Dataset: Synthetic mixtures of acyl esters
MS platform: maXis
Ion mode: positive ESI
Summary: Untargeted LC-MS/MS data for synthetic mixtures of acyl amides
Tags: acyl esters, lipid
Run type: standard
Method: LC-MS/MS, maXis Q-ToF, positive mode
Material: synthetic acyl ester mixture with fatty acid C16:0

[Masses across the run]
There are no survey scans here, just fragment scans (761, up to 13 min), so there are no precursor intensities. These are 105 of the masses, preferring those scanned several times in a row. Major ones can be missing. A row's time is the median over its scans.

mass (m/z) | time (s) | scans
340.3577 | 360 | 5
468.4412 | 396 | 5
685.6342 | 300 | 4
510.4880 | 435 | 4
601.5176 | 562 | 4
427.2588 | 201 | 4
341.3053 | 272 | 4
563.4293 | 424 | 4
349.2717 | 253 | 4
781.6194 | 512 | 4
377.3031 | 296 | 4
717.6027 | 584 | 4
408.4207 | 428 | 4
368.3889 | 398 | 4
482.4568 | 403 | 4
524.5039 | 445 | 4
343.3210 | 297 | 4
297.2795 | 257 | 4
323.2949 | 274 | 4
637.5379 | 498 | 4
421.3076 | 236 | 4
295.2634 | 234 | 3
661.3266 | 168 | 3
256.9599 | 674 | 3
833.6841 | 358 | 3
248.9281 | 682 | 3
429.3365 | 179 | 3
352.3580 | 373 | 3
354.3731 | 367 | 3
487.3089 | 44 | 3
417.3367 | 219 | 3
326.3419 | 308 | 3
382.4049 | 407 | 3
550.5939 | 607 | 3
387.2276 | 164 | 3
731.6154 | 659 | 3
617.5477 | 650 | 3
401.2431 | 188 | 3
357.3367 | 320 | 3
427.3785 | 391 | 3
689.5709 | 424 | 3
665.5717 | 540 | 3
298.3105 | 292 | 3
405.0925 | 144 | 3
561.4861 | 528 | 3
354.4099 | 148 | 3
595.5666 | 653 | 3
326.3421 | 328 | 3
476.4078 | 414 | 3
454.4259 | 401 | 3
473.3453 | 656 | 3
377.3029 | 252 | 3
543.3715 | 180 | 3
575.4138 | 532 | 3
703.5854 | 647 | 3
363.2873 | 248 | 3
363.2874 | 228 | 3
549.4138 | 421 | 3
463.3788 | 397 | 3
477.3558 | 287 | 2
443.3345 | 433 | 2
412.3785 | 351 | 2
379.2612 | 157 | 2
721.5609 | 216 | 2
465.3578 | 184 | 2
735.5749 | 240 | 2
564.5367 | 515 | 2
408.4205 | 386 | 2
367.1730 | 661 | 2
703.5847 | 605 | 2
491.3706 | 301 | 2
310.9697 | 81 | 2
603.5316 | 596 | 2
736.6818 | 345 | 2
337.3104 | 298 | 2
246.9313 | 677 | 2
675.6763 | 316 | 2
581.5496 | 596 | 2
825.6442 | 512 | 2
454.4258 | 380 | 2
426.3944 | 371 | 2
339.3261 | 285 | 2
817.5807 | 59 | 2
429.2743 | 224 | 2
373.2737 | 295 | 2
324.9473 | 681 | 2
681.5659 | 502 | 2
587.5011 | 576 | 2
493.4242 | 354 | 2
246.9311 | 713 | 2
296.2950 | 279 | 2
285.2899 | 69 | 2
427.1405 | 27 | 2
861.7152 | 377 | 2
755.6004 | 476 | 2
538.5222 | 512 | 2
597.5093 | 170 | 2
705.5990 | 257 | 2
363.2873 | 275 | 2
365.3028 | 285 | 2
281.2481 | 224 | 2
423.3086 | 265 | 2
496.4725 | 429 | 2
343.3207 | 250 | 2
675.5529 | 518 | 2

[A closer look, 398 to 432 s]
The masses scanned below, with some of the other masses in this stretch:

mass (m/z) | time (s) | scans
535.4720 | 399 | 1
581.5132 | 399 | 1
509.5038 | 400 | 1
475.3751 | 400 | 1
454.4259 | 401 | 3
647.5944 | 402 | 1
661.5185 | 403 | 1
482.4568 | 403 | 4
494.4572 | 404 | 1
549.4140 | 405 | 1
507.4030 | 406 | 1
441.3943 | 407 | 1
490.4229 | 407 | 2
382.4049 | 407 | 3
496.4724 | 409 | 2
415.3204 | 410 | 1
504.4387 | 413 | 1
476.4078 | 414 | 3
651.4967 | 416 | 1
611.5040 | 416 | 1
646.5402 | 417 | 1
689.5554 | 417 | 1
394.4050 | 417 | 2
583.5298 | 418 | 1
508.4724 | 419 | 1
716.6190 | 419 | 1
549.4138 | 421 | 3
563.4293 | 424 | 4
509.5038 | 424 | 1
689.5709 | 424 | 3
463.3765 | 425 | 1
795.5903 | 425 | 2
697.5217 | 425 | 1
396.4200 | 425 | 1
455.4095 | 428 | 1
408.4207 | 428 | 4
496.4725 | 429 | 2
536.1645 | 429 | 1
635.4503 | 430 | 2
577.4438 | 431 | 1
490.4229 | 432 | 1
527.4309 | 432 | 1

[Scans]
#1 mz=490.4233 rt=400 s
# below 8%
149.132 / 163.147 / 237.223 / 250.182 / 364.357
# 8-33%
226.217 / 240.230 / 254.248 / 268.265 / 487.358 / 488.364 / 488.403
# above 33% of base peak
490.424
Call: Composition C29H57NNaO3+; not identified further. Another ion of the same compound would help confirm this.

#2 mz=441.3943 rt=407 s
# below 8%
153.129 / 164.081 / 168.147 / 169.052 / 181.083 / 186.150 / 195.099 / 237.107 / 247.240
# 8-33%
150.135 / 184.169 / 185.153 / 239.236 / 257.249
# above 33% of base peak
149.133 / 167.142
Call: Neutral formula C27H52O4 ([M+H]+); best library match 3-hydroxy undecanoic acid-C16:0, SMILES C(CCCCCC)CC(CC(=O)O)OC(=O)CCCCCCCCCCCCCCC. Chain isomers are possible.
Assigned peaks: 239.236 = C16H31O+ | 185.153 = C11H21O2+ | 167.142 = C11H19O+ | 149.133 = C11H17+

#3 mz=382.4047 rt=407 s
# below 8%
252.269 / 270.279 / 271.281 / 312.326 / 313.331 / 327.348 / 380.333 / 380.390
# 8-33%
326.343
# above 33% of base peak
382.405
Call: Likely formula C25H51NO ([M+H]+, ion C25H52NO+).

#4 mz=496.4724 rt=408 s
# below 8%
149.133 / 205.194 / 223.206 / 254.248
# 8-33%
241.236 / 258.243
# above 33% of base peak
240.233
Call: Composition C31H62NO3+; not identified further.
Assigned peaks: 258.243 = C15H32NO2+ | 254.248 = C16H32NO+ | 240.233 = C15H30NO+ | 223.206 = C15H27O+ | 205.194 = C15H25+ | 149.133 = C11H17+

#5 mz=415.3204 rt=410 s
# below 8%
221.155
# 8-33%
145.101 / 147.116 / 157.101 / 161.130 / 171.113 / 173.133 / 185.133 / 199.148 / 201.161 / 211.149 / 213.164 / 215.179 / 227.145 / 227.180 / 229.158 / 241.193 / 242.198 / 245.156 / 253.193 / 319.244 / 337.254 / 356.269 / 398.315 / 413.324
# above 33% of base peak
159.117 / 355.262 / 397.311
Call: Tentatively CC(C)OC(=O)CCC(C)C1CCC2C3C(O)CC4CC(O)CCC4(C)C3CC(O)C12C or a related isomer (C27H46O5, [M+H-2H2O]+).
Assigned peaks: 355.262 = C24H35O2+ (C3H8O lost) | 229.158 = C16H21O+ | 227.180 = C17H23+ | 215.179 = C16H23+ | 213.164 = C16H21+ | 211.149 = C16H19+ | 199.148 = C15H19+ | 185.133 = C14H17+ | 173.133 = C13H17+ | 159.117 = C12H15+ | 157.101 = C12H13+ | 147.116 = C11H15+ | 145.101 = C11H13+
Possible structures for C27H46O5 [M+H-2H2O]+ (probability): CC(C)OC(=O)CCC(C)C1CCC2C3C(O)CC4CC(O)CCC4(C)C3CC(O)C12C, p=0.39 | CCCOC(=O)CCC(C)C1CCC2C3C(O)CC4CC(O)CCC4(C)C3CC(O)C12C, p=0.12 | CC(C)OC1CCC2(C)C(C1)CC(O)C1C2CC(O)C2(C)C(C(C)CCC(=O)O)CCC12, p=0.06 | none of these, p=0.43

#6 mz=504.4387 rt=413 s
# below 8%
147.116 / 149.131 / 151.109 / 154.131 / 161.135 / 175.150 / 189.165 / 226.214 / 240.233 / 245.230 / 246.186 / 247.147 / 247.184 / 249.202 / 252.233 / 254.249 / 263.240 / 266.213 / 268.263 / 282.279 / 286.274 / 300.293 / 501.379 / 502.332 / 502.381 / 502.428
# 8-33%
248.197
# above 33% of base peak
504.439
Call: Best ion formula, uncertain: C30H59NNaO3+. Another ion of the same compound would help confirm this.

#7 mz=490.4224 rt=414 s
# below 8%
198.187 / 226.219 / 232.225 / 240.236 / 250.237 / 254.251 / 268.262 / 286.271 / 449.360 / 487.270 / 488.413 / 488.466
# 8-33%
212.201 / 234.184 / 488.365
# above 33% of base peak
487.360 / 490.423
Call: Best ion formula, uncertain: C29H57NNaO3+. Another ion of the same compound would help confirm this.

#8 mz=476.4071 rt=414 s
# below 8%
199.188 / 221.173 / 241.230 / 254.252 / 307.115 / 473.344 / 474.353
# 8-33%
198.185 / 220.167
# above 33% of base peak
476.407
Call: Likely formula C28H55NO3 ([M+Na]+, ion C28H55NNaO3+). Class: Fatty Acyls. Another ion of the same compound would help confirm this.
Assigned peaks: 476.407 = C28H55NNaO3+ (precursor) | 220.167 = C12H23NNaO+ | 198.185 = C12H24NO+

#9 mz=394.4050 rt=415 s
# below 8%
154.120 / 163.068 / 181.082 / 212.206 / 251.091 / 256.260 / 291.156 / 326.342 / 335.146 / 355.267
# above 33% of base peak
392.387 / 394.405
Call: Best ion formula, uncertain: C26H52NO+. This scan alone may not settle the call.

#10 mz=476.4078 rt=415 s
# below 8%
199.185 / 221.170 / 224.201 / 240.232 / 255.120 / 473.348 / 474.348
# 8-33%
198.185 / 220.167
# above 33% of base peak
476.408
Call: Likely formula C28H55NO3 ([M+Na]+, ion C28H55NNaO3+). Class: Fatty Acyls. Another ion of the same compound would help confirm this.
Assigned peaks: 476.408 = C28H55NNaO3+ (precursor) | 240.232 = C15H30NO+ | 224.201 = C14H26NO+ | 220.167 = C12H23NNaO+ | 198.185 = C12H24NO+

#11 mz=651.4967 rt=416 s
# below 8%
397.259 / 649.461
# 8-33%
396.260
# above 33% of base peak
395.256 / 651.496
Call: Best ion formula, uncertain: C40H68NaO5+.
Assigned peaks: 651.496 = C40H68NaO5+ (precursor) | 395.256 = C24H36NaO3+

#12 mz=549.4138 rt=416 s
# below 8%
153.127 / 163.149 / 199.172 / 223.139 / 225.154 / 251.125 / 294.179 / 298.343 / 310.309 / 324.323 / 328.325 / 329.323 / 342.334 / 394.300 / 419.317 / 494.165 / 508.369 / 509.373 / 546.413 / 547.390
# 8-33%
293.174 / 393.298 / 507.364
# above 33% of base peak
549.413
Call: Likely formula C31H58O6 ([M+Na]+, ion C31H58NaO6+).
Assigned peaks: 549.413 = C31H58NaO6+ (precursor) | 507.364 = C28H52NaO6+ (C3H6 lost) | 293.174 = C17H25O4+ | 251.125 = C12H20NaO4+ | 163.149 = C12H19+ | 153.127 = C10H17O+

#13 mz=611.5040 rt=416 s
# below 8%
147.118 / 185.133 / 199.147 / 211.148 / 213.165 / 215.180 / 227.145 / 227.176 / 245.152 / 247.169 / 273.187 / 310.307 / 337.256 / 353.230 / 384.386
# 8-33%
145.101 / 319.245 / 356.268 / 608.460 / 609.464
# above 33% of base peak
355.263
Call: Composition C40H67O4+; not identified further. Class: Steroids and steroid derivatives.
Assigned peaks: 355.263 = C24H35O2+ | 247.169 = C16H23O2+ | 211.148 = C16H19+ | 199.147 = C15H19+ | 145.101 = C11H13+

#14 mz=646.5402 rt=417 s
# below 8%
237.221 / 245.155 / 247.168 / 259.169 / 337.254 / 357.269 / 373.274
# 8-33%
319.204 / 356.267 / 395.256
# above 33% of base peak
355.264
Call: Best ion formula, uncertain: C40H72NO5+.
Assigned peaks: 373.274 = C24H37O3+ | 355.264 = C24H35O2+ | 319.204 = C23H27O+ | 259.169 = C17H23O2+ | 247.168 = C16H23O2+ | 237.221 = C16H29O+

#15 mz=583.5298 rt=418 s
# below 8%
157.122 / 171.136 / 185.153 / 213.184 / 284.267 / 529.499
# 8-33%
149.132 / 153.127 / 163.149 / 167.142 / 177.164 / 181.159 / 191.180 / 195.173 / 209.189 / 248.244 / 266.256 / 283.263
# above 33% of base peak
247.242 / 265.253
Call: Tentatively 12-(12-hydroxyoctadecanoyloxy)octadecanoic acid, CCCCCCC(O)CCCCCCCCCCC(=O)OC(CCCCCC)CCCCCCCCCCC(=O)O or a related isomer (C36H70O5, [M+H]+).
Assigned peaks: 529.499 = C36H65O2+ (3 H2O lost) | 283.263 = C18H35O2+ | 265.253 = C18H33O+ | 247.242 = C18H31+ | 213.184 = C13H25O2+ | 209.189 = C14H25O+ | 195.173 = C13H23O+ | 191.180 = C14H23+ | 185.153 = C11H21O2+ | 181.159 = C12H21O+ | 177.164 = C13H21+ | 157.122 = C9H17O2+ | 153.127 = C10H17O+ | 149.132 = C11H17+
Possible structures for C36H70O5 [M+H]+ (probability): 12-(12-hydroxyoctadecanoyloxy)octadecanoic acid, CCCCCCC(O)CCCCCCCCCCC(=O)OC(CCCCCC)CCCCCCCCCCC(=O)O, p=0.23 | 12-(7-hydroxyoctadecanoyloxy)octadecanoic acid, CCCCCCCCCCCC(O)CCCCCC(=O)OC(CCCCCC)CCCCCCCCCCC(=O)O, p=0.08 | 2-(12-hydroxyoctadecanoyloxy)octadecanoic acid, CCCCCCCCCCCCCCCCC(OC(=O)CCCCCCCCCCC(O)CCCCCC)C(=O)O, p=0.08 | 2-(18-hydroxyoctadecanoyloxy)octadecanoic acid, CCCCCCCCCCCCCCCCC(OC(=O)CCCCCCCCCCCCCCCCCO)C(=O)O, p=0.04 | none of these, p=0.57

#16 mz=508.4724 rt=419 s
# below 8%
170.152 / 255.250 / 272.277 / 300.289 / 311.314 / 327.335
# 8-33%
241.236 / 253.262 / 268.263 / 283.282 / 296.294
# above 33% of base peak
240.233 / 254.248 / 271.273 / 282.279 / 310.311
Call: Best ion formula, uncertain: C32H62NO3+.
Assigned peaks: 300.289 = C18H38NO2+ | 296.294 = C19H38NO+ | 282.279 = C18H36NO+ | 268.263 = C17H34NO+ | 254.248 = C16H32NO+ | 240.233 = C15H30NO+

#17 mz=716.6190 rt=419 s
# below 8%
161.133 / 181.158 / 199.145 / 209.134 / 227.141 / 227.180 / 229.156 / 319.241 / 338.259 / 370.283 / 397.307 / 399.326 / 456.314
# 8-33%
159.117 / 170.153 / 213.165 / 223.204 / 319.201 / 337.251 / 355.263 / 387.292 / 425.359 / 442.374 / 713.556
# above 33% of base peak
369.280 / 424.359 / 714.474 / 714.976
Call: Likely formula C45H81NO5 ([M+H]+, ion C45H82NO5+).

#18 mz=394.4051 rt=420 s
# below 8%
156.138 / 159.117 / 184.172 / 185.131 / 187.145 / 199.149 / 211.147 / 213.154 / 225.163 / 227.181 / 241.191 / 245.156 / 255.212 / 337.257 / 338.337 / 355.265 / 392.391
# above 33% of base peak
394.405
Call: Composition C26H52NO+; not identified further. This scan alone may not settle the call.

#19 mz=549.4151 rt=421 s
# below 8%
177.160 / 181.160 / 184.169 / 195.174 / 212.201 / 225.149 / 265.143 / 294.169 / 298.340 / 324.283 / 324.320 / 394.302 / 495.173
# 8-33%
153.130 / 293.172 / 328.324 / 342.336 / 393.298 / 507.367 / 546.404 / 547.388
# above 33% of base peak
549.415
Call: Best ion formula, uncertain: C33H57O6+.

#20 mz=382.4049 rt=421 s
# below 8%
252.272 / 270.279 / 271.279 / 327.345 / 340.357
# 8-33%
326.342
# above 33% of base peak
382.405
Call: Likely formula C25H51NO ([M+H]+, ion C25H52NO+).
Assigned peaks: 382.405 = C25H52NO+ (precursor) | 340.357 = C22H46NO+ (C3H6 lost) | 326.342 = C21H44NO+ (C4H8 lost) | 270.279 = C17H36NO+

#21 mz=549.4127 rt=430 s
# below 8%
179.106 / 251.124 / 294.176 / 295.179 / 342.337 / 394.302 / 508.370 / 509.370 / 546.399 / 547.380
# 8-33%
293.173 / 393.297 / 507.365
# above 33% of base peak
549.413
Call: Likely formula C31H58O6 ([M+Na]+, ion C31H58NaO6+).
Assigned peaks: 549.413 = C31H58NaO6+ (precursor) | 507.365 = C28H52NaO6+ (C3H6 lost) | 393.297 = C22H42NaO4+ | 293.173 = C15H26NaO4+ | 251.124 = C12H20NaO4+ | 179.106 = C11H15O2+

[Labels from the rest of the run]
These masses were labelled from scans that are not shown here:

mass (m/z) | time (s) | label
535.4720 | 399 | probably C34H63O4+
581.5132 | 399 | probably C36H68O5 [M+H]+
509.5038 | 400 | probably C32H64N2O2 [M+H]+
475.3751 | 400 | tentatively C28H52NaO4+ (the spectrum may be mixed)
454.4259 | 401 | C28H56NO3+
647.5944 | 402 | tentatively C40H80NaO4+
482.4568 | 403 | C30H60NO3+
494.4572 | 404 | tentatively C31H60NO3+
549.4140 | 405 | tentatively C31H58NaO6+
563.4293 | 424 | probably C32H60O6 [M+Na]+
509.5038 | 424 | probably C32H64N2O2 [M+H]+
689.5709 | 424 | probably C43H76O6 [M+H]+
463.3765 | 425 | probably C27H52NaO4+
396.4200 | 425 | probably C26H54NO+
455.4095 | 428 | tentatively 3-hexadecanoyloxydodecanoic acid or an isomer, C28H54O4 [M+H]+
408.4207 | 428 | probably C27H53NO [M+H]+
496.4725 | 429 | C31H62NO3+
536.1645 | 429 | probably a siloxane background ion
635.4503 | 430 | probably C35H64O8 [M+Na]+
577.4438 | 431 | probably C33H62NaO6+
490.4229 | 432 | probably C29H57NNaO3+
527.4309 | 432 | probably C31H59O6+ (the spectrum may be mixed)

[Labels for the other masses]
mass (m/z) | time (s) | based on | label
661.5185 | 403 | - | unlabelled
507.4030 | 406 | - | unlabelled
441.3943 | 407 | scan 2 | putatively 3-hydroxy undecanoic acid-C16:0 or an isomer, C27H52O4 [M+H]+
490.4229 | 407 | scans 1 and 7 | probably C29H57NNaO3+
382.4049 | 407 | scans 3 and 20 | probably C25H51NO [M+H]+
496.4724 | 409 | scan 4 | C31H62NO3+
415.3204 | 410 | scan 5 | tentatively CC(C)OC(=O)CCC(C)C1CCC2C3C(O)CC4CC(O)CCC4(C)C3CC(O)C12C or an isomer, C27H46O5 [M+H-2H2O]+
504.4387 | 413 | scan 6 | tentatively C30H59NNaO3+
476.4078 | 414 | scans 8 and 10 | probably C28H55NO3 [M+Na]+
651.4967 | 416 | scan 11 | tentatively C40H68NaO5+
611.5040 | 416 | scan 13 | C40H67O4+
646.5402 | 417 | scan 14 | tentatively C40H72NO5+
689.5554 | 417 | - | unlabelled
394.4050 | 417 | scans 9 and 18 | tentatively C26H52NO+
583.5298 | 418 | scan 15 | tentatively 12-(12-hydroxyoctadecanoyloxy)octadecanoic acid or an isomer, C36H70O5 [M+H]+, usually a lab contaminant
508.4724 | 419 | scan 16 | tentatively C32H62NO3+
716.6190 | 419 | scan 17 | probably C45H81NO5 [M+H]+
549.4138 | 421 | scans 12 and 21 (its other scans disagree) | probably C31H58O6 [M+Na]+
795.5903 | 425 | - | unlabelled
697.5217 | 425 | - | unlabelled